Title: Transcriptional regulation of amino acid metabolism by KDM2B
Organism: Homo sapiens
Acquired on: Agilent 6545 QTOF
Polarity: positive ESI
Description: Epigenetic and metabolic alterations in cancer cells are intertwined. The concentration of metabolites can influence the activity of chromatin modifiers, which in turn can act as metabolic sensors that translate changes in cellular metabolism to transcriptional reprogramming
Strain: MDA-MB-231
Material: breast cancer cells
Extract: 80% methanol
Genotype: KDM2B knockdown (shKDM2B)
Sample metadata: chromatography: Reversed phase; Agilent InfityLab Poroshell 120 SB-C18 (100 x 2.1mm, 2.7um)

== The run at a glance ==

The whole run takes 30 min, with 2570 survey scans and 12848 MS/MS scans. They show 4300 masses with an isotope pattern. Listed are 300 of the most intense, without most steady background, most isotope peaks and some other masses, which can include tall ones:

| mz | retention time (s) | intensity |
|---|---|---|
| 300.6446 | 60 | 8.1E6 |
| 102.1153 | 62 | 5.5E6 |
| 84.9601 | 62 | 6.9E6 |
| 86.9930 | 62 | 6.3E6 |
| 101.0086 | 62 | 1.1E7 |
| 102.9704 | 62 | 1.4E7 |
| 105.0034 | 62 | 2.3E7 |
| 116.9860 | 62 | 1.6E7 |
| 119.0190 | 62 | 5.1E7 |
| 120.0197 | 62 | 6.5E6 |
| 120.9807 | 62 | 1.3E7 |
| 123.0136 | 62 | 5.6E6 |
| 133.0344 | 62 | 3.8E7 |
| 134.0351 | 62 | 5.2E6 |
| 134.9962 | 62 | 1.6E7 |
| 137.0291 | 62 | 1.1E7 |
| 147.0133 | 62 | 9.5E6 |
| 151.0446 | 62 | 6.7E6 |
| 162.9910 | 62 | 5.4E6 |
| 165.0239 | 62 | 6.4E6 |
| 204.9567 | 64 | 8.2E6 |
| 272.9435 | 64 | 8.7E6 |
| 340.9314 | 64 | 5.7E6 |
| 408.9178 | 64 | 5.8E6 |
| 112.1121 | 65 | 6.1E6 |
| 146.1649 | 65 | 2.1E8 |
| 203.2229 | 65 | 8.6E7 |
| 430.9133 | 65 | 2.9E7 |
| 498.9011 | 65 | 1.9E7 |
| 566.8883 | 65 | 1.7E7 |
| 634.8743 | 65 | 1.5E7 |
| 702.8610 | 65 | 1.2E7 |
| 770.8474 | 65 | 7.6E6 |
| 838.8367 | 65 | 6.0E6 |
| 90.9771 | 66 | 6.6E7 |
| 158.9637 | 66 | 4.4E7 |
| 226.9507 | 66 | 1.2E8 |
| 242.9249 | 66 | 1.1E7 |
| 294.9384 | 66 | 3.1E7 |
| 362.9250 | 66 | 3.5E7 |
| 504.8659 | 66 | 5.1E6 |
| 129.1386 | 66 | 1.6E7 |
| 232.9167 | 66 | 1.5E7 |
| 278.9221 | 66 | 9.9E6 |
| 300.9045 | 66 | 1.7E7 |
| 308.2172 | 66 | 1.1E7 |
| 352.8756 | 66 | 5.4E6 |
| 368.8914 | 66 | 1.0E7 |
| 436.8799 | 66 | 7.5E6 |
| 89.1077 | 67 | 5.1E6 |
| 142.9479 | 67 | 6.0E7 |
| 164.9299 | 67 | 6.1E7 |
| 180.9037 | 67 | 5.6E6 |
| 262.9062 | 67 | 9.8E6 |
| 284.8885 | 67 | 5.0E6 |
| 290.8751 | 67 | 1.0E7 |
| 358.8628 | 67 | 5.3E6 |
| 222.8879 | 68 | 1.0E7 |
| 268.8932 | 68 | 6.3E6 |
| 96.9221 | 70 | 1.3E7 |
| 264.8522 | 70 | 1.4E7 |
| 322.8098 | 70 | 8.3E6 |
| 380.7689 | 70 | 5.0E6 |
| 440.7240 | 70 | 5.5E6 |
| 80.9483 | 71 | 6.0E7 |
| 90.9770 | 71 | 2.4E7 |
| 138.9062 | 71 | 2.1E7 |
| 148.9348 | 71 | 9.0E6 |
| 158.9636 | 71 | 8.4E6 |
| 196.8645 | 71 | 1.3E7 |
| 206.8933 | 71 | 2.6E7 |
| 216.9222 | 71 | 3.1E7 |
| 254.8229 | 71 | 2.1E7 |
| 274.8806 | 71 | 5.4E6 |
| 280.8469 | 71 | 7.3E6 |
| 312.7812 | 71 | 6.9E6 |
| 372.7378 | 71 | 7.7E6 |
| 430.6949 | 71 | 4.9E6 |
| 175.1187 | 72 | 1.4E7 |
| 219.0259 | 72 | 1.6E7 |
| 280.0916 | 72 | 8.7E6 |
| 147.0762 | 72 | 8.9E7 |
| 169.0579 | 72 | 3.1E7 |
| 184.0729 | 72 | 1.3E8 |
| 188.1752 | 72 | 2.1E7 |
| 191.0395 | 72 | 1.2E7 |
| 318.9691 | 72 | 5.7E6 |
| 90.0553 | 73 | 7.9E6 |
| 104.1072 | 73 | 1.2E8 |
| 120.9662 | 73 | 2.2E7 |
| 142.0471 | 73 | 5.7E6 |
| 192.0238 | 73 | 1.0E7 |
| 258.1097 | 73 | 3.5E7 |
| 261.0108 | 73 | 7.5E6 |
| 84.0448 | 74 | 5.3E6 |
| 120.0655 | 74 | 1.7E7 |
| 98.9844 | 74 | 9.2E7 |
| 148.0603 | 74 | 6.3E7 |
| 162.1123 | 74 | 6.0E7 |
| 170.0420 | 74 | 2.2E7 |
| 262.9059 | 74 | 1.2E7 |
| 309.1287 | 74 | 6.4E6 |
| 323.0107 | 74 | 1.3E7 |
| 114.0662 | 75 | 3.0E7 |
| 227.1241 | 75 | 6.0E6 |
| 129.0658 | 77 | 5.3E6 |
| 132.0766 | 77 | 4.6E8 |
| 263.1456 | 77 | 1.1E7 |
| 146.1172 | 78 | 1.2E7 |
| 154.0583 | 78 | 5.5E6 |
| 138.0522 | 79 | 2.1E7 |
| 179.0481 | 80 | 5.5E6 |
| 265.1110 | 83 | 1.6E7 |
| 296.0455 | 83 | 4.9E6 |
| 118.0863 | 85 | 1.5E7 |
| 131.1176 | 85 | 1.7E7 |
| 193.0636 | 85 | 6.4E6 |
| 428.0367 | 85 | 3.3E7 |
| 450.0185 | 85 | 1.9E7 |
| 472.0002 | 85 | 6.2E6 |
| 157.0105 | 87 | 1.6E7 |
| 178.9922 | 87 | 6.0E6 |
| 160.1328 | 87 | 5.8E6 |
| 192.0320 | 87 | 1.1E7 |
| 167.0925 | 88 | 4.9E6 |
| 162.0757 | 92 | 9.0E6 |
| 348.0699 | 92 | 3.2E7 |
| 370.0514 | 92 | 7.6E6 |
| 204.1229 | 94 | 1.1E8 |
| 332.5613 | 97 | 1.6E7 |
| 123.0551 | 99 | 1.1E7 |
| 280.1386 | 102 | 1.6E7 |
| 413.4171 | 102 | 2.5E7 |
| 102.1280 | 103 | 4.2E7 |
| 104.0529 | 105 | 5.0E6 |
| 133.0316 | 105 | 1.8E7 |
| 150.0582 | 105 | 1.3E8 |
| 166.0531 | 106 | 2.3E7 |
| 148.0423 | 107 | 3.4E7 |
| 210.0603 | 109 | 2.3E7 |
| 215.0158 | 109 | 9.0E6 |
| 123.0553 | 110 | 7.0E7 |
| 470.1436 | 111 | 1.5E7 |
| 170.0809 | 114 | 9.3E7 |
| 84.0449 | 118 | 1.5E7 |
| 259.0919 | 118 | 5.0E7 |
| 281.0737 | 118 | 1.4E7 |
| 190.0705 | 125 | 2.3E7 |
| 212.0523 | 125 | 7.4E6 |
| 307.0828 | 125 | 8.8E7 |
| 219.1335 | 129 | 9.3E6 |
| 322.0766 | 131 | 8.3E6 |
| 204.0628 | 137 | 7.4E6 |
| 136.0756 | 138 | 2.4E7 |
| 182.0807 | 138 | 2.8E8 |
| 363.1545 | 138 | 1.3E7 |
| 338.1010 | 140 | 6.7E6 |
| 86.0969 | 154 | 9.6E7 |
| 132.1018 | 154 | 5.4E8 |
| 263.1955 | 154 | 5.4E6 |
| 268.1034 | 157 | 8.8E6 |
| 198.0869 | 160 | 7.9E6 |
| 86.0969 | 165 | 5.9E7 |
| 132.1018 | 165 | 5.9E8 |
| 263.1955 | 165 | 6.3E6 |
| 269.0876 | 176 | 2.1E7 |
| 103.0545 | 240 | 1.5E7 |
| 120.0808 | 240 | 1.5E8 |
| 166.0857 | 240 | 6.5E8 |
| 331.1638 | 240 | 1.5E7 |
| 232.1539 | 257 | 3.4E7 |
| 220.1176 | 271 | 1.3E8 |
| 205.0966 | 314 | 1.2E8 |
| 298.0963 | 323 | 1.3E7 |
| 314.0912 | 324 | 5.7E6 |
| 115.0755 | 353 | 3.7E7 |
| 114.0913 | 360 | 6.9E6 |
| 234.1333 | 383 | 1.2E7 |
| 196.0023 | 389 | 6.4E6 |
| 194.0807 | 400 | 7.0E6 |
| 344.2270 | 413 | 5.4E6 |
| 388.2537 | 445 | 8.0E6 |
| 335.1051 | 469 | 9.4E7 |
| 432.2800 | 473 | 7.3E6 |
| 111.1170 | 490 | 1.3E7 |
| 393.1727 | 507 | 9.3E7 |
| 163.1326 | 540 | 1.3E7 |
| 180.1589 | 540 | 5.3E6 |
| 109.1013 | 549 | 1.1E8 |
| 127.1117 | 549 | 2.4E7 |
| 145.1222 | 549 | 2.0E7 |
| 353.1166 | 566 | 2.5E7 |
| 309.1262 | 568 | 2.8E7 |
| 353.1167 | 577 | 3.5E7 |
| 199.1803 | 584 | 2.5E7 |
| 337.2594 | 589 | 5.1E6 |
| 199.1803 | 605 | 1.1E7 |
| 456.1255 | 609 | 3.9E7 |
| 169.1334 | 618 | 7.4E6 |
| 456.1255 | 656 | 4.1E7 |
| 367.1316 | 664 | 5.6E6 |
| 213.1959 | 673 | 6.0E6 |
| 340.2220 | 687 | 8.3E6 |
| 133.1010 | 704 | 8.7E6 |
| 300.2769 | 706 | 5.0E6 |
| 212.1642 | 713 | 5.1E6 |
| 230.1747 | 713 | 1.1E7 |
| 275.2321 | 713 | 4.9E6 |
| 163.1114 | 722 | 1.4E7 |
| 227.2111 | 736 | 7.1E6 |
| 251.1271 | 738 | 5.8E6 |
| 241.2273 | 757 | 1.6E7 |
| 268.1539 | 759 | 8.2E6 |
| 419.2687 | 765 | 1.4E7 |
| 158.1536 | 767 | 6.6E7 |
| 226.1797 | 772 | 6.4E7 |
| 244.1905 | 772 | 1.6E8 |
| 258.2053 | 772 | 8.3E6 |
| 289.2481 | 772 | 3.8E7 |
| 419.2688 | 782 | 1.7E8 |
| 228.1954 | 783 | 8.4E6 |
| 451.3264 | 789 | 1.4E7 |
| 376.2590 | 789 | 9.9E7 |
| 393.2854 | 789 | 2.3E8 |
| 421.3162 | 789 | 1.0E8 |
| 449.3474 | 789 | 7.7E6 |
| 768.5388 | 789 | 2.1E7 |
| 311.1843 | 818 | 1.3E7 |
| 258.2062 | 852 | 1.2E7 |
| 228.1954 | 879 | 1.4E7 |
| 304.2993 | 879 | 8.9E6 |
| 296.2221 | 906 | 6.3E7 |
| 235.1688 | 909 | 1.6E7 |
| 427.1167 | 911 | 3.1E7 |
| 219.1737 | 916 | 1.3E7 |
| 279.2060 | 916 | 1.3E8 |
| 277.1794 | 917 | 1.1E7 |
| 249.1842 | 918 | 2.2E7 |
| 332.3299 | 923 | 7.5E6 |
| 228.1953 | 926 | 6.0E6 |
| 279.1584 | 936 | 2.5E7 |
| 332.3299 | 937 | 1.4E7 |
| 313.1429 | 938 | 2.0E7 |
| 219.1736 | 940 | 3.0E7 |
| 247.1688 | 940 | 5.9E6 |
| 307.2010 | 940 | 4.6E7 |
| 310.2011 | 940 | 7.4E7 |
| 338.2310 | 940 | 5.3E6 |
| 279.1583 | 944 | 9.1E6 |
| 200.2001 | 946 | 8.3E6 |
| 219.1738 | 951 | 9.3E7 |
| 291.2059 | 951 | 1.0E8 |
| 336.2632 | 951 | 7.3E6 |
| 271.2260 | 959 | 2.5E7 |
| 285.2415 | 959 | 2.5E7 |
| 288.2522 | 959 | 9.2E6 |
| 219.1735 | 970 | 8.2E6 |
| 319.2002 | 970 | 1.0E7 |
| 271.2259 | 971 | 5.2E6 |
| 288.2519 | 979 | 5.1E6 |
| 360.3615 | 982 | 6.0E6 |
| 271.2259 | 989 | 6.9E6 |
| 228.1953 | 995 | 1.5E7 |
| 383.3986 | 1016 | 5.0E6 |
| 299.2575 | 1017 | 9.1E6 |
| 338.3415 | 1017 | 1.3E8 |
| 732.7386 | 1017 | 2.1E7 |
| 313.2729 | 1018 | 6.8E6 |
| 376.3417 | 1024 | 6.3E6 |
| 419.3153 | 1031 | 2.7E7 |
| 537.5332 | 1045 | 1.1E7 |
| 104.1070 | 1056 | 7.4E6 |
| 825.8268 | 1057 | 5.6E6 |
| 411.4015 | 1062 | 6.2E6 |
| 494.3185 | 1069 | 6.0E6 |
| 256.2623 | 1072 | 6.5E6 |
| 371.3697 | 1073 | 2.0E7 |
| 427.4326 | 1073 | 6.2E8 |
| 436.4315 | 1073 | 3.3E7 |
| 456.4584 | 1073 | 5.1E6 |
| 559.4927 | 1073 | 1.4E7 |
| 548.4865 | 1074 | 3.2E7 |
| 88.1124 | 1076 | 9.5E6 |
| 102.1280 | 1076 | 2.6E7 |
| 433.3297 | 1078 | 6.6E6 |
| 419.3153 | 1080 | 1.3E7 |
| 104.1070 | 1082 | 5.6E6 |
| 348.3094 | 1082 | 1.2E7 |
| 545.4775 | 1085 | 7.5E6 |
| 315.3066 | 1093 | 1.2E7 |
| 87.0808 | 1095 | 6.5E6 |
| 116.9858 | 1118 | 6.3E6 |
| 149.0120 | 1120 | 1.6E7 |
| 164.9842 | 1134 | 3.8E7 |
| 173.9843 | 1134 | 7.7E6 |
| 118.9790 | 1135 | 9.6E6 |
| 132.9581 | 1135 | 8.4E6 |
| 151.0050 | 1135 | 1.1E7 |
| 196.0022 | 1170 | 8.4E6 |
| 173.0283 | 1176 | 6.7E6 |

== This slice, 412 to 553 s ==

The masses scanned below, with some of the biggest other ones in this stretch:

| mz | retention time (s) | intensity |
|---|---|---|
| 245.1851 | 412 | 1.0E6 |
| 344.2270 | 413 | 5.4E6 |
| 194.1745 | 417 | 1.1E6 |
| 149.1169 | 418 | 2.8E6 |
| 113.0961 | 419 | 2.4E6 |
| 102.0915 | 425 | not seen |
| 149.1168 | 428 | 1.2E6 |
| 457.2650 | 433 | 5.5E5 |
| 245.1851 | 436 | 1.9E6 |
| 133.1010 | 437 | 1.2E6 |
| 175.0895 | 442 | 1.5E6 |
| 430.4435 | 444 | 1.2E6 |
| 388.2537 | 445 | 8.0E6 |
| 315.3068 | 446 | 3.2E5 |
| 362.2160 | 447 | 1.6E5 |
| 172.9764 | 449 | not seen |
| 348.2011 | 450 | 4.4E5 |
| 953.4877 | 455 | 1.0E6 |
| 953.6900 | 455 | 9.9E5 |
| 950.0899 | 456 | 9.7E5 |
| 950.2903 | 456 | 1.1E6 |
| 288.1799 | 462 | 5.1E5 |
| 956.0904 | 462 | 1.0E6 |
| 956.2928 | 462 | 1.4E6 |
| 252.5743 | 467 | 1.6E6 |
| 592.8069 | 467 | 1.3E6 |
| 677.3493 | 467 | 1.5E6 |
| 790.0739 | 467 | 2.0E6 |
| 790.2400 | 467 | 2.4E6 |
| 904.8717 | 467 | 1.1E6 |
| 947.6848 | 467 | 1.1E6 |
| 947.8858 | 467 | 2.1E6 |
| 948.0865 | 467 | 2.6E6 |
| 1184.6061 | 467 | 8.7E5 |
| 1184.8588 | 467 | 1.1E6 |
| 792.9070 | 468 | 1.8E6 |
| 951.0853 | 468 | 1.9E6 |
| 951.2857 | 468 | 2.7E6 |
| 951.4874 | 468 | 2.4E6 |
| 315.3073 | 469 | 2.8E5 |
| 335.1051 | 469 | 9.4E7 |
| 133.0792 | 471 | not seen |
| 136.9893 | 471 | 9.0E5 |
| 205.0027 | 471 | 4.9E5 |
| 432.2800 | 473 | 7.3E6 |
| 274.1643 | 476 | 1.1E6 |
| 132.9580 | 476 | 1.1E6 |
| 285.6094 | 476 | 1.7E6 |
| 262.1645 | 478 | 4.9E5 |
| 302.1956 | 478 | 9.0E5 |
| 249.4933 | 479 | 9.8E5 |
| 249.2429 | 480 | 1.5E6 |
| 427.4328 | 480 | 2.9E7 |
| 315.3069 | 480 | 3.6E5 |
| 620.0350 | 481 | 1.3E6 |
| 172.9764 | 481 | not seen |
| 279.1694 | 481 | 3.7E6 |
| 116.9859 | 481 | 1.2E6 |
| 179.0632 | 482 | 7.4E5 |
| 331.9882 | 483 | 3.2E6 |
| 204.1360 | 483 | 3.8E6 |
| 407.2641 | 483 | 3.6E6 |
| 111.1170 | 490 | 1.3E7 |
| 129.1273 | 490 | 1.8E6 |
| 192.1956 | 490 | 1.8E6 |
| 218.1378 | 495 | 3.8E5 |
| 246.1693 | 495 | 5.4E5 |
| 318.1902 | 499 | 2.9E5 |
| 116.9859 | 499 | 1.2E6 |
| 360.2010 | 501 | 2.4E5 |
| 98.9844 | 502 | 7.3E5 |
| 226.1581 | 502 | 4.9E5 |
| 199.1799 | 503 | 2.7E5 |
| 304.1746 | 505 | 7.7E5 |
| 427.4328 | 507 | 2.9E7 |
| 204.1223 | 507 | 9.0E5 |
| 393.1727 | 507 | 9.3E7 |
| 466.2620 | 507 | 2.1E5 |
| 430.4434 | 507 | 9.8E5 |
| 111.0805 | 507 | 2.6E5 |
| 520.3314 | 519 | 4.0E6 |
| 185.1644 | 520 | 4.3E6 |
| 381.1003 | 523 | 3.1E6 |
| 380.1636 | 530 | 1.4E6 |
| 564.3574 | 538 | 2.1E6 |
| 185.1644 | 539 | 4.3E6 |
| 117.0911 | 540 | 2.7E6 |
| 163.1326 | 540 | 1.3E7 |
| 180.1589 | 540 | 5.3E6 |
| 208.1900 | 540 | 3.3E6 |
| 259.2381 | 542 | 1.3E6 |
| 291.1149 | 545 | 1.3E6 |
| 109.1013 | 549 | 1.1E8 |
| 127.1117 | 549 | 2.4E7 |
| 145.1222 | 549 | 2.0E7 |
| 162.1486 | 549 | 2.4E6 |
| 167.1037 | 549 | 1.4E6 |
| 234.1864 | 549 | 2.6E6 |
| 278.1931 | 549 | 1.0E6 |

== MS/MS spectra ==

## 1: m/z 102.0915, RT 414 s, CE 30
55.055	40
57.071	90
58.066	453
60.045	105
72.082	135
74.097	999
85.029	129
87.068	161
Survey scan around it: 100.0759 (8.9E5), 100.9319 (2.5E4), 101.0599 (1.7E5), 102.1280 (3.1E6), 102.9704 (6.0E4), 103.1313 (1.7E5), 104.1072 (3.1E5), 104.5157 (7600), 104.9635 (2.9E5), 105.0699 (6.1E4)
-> The ion is C5H12NO+. Estimated probability 0.93.
Annotated peaks:
  55.055 = C4H7+ (loss of CH5NO)
  57.071 = C4H9+ (loss of CH3NO)
  58.066 = C3H8N+ (loss of C2H4O)
  60.045 = C2H6NO+ (loss of C3H6)
  72.082 = C4H10N+ (loss of CH2O)
  74.097 = C4H12N+ (loss of CO)

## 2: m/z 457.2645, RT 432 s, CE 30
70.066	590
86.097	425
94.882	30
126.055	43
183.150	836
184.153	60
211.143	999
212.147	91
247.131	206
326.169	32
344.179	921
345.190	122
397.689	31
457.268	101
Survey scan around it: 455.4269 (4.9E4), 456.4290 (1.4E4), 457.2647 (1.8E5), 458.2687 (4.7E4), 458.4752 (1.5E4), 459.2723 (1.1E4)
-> Ion formula probably C21H37N4O7+. This spectrum alone may not be enough to confirm it. Estimated probability 0.80.
Annotated peaks:
  70.066 = C4H8N+
  86.097 = C5H12N+
  126.055 = C6H8NO2+
  183.150 = C10H19N2O+
  247.131 = C10H19N2O5+
  345.190 = C15H27N3O6+•
  457.268 = precursor

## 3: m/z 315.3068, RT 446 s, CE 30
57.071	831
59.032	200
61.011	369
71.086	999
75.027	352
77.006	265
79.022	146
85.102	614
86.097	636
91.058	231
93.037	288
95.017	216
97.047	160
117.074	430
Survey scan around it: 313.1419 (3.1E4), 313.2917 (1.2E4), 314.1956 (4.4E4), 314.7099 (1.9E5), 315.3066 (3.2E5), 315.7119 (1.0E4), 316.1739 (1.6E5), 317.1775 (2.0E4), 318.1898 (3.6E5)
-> Fragments with one fitting formula: 86.097 C5H12N+, 85.102 C6H13+, 71.086 C5H11+. Possible markers: 86.097 (leucine or isoleucine immonium).

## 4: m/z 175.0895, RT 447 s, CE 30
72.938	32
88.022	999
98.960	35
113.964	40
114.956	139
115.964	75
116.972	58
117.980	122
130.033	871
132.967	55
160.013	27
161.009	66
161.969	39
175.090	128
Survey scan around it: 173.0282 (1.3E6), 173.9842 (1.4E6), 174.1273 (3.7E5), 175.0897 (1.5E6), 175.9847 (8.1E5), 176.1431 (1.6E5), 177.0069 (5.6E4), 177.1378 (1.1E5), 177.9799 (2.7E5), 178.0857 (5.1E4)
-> Likely formula C7H14N2OS ([M+H]+, ion C7H15N2OS+). Estimated probability 0.89.
Possible structures for C7H14N2OS [M+H]+ (probability):
  37% N,N-dimethylmorpholine-4-carbothioamide, CN(C)C(=S)N1CCOCC1
  63% something else
Annotated peaks:
  88.022 = C3H6NS+ (loss of C4H9NO)
  130.033 = C5H8NOS+ (loss of C2H7N)
  175.090 = precursor

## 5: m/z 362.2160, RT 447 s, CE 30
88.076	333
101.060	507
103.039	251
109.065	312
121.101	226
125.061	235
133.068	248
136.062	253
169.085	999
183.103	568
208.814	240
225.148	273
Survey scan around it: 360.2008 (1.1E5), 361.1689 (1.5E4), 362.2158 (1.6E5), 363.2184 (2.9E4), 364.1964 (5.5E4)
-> Ion formula probably C17H32NO7+. Estimated probability 0.68.
Annotated peaks:
  101.060 = C5H9O2+
  103.039 = C4H7O3+
  109.065 = C7H9O+
  121.101 = C9H13+
  125.061 = C7H9O2+
  183.103 = C10H15O3+

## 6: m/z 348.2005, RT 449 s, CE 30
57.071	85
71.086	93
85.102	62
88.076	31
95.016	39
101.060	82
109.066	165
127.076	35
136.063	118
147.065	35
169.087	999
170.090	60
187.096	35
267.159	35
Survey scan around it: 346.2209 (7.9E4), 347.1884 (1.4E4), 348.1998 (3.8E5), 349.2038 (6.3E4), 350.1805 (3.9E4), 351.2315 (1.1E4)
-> Ion formula probably C16H30NO7+. Estimated probability 0.55.
Annotated peaks:
  57.071 = C4H9+
  71.086 = C5H11+
  85.102 = C6H13+
  101.060 = C5H9O2+
  109.066 = C7H9O+
  169.087 = C9H13O3+

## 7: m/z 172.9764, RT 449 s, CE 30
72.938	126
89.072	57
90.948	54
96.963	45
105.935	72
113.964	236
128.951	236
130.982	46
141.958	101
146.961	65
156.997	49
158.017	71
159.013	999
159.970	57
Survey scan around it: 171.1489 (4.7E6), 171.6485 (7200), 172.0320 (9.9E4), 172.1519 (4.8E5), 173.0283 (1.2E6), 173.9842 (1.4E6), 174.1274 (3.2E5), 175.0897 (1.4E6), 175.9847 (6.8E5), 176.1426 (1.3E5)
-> Reads as inorganic or metal-containing ion. Estimated probability 0.80.

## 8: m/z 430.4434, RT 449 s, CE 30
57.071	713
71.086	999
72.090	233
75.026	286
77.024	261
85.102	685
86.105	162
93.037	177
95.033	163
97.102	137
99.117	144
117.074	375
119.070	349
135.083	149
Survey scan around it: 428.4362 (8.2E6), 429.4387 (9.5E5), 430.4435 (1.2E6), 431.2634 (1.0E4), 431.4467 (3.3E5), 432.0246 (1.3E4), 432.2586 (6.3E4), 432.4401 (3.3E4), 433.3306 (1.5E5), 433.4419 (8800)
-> Fragments with one fitting formula: 119.070 C5H11O3+, 99.117 C7H15+, 97.102 C7H13+, 85.102 C6H13+, 77.024 C2H5O3+, 71.086 C5H11+.

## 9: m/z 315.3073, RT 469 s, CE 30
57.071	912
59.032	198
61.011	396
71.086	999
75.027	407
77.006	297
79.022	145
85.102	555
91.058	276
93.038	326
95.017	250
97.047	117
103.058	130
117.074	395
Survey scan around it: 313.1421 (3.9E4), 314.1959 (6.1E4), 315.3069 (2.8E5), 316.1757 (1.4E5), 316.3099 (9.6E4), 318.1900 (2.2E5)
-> Fragments with one fitting formula: 85.102 C6H13+, 71.086 C5H11+.

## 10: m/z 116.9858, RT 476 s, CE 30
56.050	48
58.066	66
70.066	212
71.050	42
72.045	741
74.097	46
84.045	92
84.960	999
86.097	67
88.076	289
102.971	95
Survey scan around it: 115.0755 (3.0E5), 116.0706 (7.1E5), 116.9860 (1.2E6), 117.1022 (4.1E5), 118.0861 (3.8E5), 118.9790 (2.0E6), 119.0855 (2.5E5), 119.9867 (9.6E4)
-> Neutral losses: CH4O to 84.960.

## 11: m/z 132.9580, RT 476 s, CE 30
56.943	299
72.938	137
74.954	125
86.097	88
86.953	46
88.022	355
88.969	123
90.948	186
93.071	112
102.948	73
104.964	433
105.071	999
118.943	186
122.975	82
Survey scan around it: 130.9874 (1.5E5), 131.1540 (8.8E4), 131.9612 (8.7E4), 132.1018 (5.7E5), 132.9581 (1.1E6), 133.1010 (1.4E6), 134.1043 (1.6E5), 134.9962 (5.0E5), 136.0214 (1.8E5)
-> Reads as inorganic or metal-containing ion. This scan alone may not settle the call. Estimated probability 0.78. The spectrum may be mixed.

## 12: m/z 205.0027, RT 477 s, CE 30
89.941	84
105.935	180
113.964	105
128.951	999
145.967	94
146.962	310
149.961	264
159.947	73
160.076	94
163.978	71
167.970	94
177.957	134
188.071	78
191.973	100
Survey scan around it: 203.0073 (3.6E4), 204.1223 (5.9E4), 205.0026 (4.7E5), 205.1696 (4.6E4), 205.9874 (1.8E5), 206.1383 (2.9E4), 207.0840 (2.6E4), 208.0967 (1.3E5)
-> Reads as inorganic or metal-containing ion. Estimated probability 0.80.

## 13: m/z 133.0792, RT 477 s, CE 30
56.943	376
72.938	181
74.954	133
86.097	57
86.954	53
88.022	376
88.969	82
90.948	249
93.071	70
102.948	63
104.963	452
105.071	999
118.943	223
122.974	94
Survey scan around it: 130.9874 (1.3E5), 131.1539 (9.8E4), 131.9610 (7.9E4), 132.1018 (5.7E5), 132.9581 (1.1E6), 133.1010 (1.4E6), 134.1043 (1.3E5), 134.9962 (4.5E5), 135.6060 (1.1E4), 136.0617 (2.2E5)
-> Ion formula probably C5H13N2S+. Some main peaks are unassigned, so the spectrum may be mixed.

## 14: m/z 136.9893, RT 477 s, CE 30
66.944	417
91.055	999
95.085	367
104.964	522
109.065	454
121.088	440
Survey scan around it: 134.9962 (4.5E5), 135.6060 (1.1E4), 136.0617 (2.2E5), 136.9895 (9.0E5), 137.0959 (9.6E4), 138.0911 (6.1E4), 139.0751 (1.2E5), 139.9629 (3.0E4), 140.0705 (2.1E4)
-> Likely iron adduct ion: FeC2H9O3+. This scan alone may not settle the call. Estimated probability 0.93.

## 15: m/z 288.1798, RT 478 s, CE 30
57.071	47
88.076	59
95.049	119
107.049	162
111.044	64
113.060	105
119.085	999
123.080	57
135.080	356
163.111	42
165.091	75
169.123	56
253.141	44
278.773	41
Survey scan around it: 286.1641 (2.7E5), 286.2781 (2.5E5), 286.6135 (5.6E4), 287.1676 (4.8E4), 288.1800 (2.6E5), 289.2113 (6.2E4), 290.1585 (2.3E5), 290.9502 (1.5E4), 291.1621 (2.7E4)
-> Likely formula C14H22O5 ([M+NH4]+, ion C14H26NO5+). Estimated probability 0.74.
Annotated peaks:
  57.071 = C4H9+
  95.049 = C6H7O+
  107.049 = C7H7O+
  111.044 = C6H7O2+
  113.060 = C6H9O2+
  119.085 = C9H11+
  123.080 = C8H11O+
  135.080 = C9H11O+
  169.123 = C10H17O2+

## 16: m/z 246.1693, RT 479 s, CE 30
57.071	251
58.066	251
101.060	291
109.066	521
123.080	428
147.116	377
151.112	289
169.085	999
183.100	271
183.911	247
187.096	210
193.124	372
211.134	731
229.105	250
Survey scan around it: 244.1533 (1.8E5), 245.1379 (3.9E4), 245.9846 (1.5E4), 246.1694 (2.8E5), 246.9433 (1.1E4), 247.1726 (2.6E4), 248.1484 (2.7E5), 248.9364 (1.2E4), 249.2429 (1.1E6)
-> The ion is C12H24NO4+. Estimated probability 0.99.
Annotated peaks:
  57.071 = C4H9+
  101.060 = C5H9O2+
  109.066 = C7H9O+
  123.080 = C8H11O+
  151.112 = C10H15O+
  193.124 = C12H17O2+ (loss of 2 H2O + NH3)
  211.134 = C12H19O3+ (loss of H2O + NH3)

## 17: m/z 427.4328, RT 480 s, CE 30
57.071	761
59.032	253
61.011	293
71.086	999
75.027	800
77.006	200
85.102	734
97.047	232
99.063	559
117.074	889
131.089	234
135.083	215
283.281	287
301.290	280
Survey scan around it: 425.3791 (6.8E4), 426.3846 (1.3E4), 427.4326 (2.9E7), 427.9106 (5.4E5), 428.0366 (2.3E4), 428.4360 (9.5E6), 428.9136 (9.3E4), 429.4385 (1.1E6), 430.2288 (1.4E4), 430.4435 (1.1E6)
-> Fragments with one fitting formula: 85.102 C6H13+, 71.086 C5H11+.

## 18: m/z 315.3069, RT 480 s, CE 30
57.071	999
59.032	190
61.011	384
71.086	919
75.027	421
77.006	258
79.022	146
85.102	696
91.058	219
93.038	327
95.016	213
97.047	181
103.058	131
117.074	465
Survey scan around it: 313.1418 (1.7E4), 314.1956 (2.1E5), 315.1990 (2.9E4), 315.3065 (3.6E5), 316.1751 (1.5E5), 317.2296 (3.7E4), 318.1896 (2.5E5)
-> Fragments with one fitting formula: 85.102 C6H13+.

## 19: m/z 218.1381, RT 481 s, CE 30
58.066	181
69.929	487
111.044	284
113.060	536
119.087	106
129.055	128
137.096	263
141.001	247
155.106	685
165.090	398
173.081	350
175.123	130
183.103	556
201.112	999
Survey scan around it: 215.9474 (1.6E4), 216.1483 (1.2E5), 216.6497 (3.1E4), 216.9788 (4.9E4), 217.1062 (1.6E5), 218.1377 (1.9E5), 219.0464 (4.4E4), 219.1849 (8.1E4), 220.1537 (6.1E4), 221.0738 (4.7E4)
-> Likely formula C10H16O4 ([M+NH4]+, ion C10H20NO4+).

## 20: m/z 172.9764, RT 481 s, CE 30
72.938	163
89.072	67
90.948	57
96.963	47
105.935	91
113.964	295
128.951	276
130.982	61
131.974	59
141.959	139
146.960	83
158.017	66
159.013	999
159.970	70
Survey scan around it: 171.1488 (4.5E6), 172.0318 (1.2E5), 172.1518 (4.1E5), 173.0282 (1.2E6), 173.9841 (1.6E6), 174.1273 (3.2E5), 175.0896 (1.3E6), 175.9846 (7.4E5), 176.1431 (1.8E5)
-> Reads as inorganic or metal-containing ion. Estimated probability 0.80.

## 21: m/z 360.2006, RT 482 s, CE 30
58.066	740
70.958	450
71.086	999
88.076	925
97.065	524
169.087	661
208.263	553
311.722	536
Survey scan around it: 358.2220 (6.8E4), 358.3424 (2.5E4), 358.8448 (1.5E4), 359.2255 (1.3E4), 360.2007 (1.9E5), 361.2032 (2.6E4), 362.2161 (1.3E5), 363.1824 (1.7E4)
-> Ion formula probably C17H30NO7+. Estimated probability 0.51.
Possible structures for C17H26O7 [M+NH4]+ (probability):
  13% CCC(C)(C)C(=O)OCC1OC(=O)OC2C1CC1OC(C)(C)OC12
  87% something else
Annotated peaks:
  58.066 = C3H8N+
  71.086 = C5H11+
  88.076 = C4H10NO+
  97.065 = C6H9O+
  169.087 = C9H13O3+

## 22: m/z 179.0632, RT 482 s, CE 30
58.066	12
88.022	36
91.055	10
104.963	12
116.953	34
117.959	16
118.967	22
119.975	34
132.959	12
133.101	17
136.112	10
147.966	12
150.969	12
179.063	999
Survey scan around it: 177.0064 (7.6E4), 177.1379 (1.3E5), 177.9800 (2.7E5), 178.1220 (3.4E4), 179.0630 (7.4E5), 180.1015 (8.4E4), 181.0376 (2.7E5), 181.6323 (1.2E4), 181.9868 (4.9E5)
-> Reads as inorganic or metal-containing ion. This scan alone may not settle the call. Estimated probability 0.78.

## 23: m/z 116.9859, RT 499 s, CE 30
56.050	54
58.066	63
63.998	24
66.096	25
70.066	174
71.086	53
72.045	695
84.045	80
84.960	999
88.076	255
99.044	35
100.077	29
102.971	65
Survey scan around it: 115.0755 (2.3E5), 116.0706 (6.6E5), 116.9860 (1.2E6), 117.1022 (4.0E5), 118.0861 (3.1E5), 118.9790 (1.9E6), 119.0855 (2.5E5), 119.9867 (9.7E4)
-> Neutral losses: CH4O to 84.960.

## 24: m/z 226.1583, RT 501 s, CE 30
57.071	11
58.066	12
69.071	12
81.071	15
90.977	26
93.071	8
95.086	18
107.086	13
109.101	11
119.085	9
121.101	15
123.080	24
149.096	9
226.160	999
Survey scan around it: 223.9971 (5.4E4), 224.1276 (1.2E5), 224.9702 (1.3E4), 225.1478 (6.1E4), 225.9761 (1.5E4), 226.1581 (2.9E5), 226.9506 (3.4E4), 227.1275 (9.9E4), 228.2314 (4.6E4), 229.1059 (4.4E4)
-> Ion formula probably C16H20N+. Estimated probability 0.51.
Annotated peaks:
  57.071 = C4H9+
  58.066 = C3H8N+
  69.071 = C5H9+
  81.071 = C6H9+
  93.071 = C7H9+
  95.086 = C7H11+
  107.086 = C8H11+
  109.101 = C8H13+
  119.085 = C9H11+
  121.101 = C9H13+
  226.160 = precursor

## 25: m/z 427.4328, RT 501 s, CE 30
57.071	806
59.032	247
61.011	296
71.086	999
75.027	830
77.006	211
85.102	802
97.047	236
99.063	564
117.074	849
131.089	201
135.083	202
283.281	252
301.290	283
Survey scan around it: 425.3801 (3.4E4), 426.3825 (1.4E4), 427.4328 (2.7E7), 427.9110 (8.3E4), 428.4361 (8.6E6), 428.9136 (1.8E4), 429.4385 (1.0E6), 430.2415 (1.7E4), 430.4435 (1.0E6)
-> Fragments with one fitting formula: 85.102 C6H13+, 71.086 C5H11+.

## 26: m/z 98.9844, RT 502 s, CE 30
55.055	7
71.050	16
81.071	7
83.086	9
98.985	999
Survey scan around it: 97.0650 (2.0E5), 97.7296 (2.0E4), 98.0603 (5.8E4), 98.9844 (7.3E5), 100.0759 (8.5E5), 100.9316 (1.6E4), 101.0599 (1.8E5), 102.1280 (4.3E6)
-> Ion formula probably C2H4KO2+. May be an in-source fragment.

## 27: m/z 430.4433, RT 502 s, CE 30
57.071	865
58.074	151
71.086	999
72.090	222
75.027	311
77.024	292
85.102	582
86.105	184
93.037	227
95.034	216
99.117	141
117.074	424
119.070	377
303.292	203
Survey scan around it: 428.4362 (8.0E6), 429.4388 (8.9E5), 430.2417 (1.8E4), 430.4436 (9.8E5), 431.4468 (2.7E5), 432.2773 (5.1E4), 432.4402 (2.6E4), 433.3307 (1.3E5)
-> Fragments with one fitting formula: 119.070 C5H11O3+, 99.117 C7H15+, 85.102 C6H13+, 77.024 C2H5O3+, 71.086 C5H11+.

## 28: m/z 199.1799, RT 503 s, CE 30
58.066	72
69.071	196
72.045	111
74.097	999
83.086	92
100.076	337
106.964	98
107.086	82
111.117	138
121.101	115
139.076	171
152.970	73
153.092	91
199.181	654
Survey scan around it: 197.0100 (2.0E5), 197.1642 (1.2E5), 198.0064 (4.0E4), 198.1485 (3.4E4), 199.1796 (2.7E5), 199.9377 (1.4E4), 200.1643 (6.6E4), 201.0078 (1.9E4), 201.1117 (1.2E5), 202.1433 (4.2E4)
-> Ion formula probably C11H23N2O+. Estimated probability 0.58.
Possible structures for C11H22N2O [M+H]+ (probability):
  13% 3-cyclohexyl-1,1-diethylurea, CCN(CC)C(=O)NC1CCCCC1
  87% something else
Annotated peaks:
  58.066 = C3H8N+
  69.071 = C5H9+
  72.045 = C3H6NO+
  74.097 = C4H12N+
  83.086 = C6H11+
  100.076 = C5H10NO+ (loss of C6H13N)
  107.086 = C8H11+
  111.117 = C8H15+ (loss of C3H8N2O)
  121.101 = C9H13+
  199.181 = precursor

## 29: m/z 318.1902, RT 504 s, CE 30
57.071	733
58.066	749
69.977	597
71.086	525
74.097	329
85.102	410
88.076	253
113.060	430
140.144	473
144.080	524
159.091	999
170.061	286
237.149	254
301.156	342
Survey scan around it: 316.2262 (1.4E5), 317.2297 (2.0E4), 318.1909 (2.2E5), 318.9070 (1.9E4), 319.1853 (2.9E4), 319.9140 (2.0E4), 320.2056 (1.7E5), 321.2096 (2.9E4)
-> Ion formula probably C15H28NO6+. This scan alone may not settle the call. Estimated probability 0.77.
Annotated peaks:
  57.071 = C4H9+
  58.066 = C3H8N+
  71.086 = C5H11+
  74.097 = C4H12N+
  85.102 = C6H13+
  88.076 = C4H10NO+
  113.060 = C6H9O2+
  140.144 = C9H18N+
  144.080 = C10H10N+
  170.061 = C11H8NO+
  237.149 = C14H21O3+

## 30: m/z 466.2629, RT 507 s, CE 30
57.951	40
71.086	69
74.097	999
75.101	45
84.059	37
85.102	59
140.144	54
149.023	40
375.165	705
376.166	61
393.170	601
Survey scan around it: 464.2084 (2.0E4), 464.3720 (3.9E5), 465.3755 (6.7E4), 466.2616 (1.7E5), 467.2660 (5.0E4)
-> Fragments with one fitting formula: 140.144 C9H18N+, 85.102 C6H13+, 74.097 C4H12N+, 71.086 C5H11+.

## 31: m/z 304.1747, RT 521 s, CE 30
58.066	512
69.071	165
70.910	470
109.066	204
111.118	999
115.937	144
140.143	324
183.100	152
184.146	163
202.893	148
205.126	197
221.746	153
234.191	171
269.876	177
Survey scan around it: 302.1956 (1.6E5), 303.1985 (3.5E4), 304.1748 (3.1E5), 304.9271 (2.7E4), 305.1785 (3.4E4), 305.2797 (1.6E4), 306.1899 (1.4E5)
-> Ion formula probably C14H26NO6+. Estimated probability 0.73.
Annotated peaks:
  58.066 = C3H8N+
  69.071 = C5H9+
  109.066 = C7H9O+
  111.118 = C8H15+

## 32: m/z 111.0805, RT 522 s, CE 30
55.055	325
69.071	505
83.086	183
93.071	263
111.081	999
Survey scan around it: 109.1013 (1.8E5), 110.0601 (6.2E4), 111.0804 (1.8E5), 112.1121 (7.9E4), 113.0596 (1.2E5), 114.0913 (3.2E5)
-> The ion is C7H11O+. Estimated probability 1.00.
Annotated peaks:
  55.055 = C4H7+ (loss of C3H4O)
  69.071 = C5H9+ (loss of C2H2O)
  83.086 = C6H11+ (loss of CO)
  93.071 = C7H9+ (loss of H2O)
  111.081 = precursor

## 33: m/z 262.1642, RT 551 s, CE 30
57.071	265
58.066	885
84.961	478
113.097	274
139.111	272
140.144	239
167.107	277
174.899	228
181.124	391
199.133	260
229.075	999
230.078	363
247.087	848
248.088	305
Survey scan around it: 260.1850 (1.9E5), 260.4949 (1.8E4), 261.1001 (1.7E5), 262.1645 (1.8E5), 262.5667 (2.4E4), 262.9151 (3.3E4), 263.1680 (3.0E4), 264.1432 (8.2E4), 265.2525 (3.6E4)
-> Ion formula probably C12H24NO5+. This scan alone may not settle the call.

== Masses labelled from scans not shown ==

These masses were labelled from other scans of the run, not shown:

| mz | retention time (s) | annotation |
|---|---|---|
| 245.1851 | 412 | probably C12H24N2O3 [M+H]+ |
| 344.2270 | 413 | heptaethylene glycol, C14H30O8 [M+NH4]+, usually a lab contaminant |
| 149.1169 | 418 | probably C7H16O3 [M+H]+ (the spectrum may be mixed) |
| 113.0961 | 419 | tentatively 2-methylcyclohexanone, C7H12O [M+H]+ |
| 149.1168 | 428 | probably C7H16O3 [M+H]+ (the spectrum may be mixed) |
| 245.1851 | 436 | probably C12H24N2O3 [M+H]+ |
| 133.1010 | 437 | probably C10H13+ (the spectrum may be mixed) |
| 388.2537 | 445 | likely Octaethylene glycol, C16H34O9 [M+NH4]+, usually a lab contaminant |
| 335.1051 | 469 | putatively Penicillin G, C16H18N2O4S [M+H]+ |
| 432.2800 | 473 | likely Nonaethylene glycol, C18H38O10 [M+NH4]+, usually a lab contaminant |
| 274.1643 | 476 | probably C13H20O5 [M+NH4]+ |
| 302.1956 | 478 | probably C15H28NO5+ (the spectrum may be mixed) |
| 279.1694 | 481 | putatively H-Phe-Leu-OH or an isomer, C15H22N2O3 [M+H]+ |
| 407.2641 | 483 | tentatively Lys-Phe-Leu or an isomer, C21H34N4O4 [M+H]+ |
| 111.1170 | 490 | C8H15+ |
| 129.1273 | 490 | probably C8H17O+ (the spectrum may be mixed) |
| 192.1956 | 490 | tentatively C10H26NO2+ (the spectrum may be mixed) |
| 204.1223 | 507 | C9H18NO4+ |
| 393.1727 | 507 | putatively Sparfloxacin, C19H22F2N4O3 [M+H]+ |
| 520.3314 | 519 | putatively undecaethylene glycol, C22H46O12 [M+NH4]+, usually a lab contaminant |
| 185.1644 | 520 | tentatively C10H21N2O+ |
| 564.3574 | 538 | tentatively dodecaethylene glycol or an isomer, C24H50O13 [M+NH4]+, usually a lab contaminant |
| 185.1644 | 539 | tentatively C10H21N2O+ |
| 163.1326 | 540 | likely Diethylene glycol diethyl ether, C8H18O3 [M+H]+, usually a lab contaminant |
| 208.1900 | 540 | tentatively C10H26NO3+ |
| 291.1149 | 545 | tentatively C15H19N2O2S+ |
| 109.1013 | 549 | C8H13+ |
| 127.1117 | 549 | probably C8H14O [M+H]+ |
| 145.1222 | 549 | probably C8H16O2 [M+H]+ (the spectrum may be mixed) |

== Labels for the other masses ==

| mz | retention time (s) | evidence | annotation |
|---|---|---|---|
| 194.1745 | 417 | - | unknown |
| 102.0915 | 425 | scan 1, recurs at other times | C5H12NO+ (not in the survey scan, so doubtful) (perhaps background, or a peak's tail) |
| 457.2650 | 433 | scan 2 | tentatively C21H37N4O7+ |
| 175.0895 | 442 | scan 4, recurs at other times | probably C7H14N2OS [M+H]+ (perhaps background, or a peak's tail) |
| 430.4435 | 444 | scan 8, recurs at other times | unknown (perhaps background, or a peak's tail) |
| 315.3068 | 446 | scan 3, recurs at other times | unknown (perhaps background, or a peak's tail) |
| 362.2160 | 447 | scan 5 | tentatively C17H32NO7+ |
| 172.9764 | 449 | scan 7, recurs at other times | probably an inorganic or metal-containing ion (not in the survey scan, so doubtful) (perhaps background, or a peak's tail) |
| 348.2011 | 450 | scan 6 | tentatively C16H30NO7+ |
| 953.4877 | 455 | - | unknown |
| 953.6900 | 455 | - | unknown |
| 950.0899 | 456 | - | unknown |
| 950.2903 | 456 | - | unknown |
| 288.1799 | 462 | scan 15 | probably C14H22O5 [M+NH4]+ |
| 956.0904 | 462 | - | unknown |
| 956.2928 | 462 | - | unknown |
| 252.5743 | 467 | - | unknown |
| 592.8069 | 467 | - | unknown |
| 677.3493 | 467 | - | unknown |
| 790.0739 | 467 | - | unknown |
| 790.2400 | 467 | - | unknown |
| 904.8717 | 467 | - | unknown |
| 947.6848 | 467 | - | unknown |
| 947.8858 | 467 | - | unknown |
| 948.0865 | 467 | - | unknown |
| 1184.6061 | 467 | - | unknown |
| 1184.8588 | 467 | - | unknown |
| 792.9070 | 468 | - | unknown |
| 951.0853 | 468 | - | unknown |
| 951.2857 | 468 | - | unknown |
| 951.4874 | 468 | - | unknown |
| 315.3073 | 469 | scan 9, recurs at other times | unknown (perhaps background, or a peak's tail) |
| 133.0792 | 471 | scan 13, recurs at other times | tentatively C5H13N2S+ (the spectrum may be mixed) (not in the survey scan, so doubtful) (perhaps background, or a peak's tail) |
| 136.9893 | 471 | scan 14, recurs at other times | probably an iron adduct ion (perhaps background, or a peak's tail) |
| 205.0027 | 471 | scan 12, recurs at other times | probably an inorganic or metal-containing ion (perhaps background, or a peak's tail) |
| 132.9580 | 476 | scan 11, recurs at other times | probably an inorganic or metal-containing ion (perhaps background, or a peak's tail) |
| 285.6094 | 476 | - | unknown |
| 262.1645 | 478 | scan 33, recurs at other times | tentatively C12H24NO5+ (perhaps background, or a peak's tail) |
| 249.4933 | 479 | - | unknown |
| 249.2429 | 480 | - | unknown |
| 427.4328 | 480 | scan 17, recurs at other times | unknown (perhaps background, or a peak's tail) |
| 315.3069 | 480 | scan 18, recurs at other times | unknown (perhaps background, or a peak's tail) |
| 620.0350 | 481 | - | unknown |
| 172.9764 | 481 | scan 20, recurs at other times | probably an inorganic or metal-containing ion (not in the survey scan, so doubtful) (perhaps background, or a peak's tail) |
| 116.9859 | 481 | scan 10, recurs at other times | unknown (perhaps background, or a peak's tail) |
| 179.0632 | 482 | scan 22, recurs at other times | probably an inorganic or metal-containing ion (perhaps background, or a peak's tail) |
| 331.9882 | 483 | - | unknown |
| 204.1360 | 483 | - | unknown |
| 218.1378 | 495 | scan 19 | probably C10H16O4 [M+NH4]+ |
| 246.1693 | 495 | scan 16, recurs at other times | C12H24NO4+ (perhaps background, or a peak's tail) |
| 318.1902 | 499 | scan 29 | tentatively C15H28NO6+ |
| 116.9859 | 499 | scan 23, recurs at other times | unknown (perhaps background, or a peak's tail) |
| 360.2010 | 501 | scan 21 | tentatively C17H30NO7+ |
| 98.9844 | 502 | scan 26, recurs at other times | tentatively C2H4KO2+ (perhaps background, or a peak's tail) |
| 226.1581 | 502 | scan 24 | tentatively C16H20N+ |
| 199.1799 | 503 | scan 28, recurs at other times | tentatively C11H23N2O+ (perhaps background, or a peak's tail) |
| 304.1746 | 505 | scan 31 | tentatively C14H26NO6+ |
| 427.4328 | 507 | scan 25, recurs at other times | unknown (perhaps background, or a peak's tail) |
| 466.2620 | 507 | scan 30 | unknown |
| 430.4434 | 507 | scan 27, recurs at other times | unknown (perhaps background, or a peak's tail) |
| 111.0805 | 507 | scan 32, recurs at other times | C7H11O+ (perhaps background, or a peak's tail) |
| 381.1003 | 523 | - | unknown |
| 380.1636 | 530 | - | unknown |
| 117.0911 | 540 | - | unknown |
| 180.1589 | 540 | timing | probably [M+NH4]+ of the molecule that gives 163.1326 (likely Diethylene glycol diethyl ether), usually a lab contaminant |
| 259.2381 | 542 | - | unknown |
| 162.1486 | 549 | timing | probably [M+NH4]+ of the molecule that gives 145.1222 (C8H16O2) |
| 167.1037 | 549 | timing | probably [M+Na]+ of the molecule that gives 145.1222 (C8H16O2) |
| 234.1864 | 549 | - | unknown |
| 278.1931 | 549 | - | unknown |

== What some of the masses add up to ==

- At 540 s, 2 masses probably come from one molecule, likely Diethylene glycol diethyl ether (C8H18O3), usually a lab contaminant: 163.1326 [M+H]+ and 180.1589 [M+NH4]+.
- At 549 s, 3 masses probably come from one molecule, C8H16O2: 145.1222 [M+H]+, 167.1037 [M+Na]+ and 162.1486 [M+NH4]+.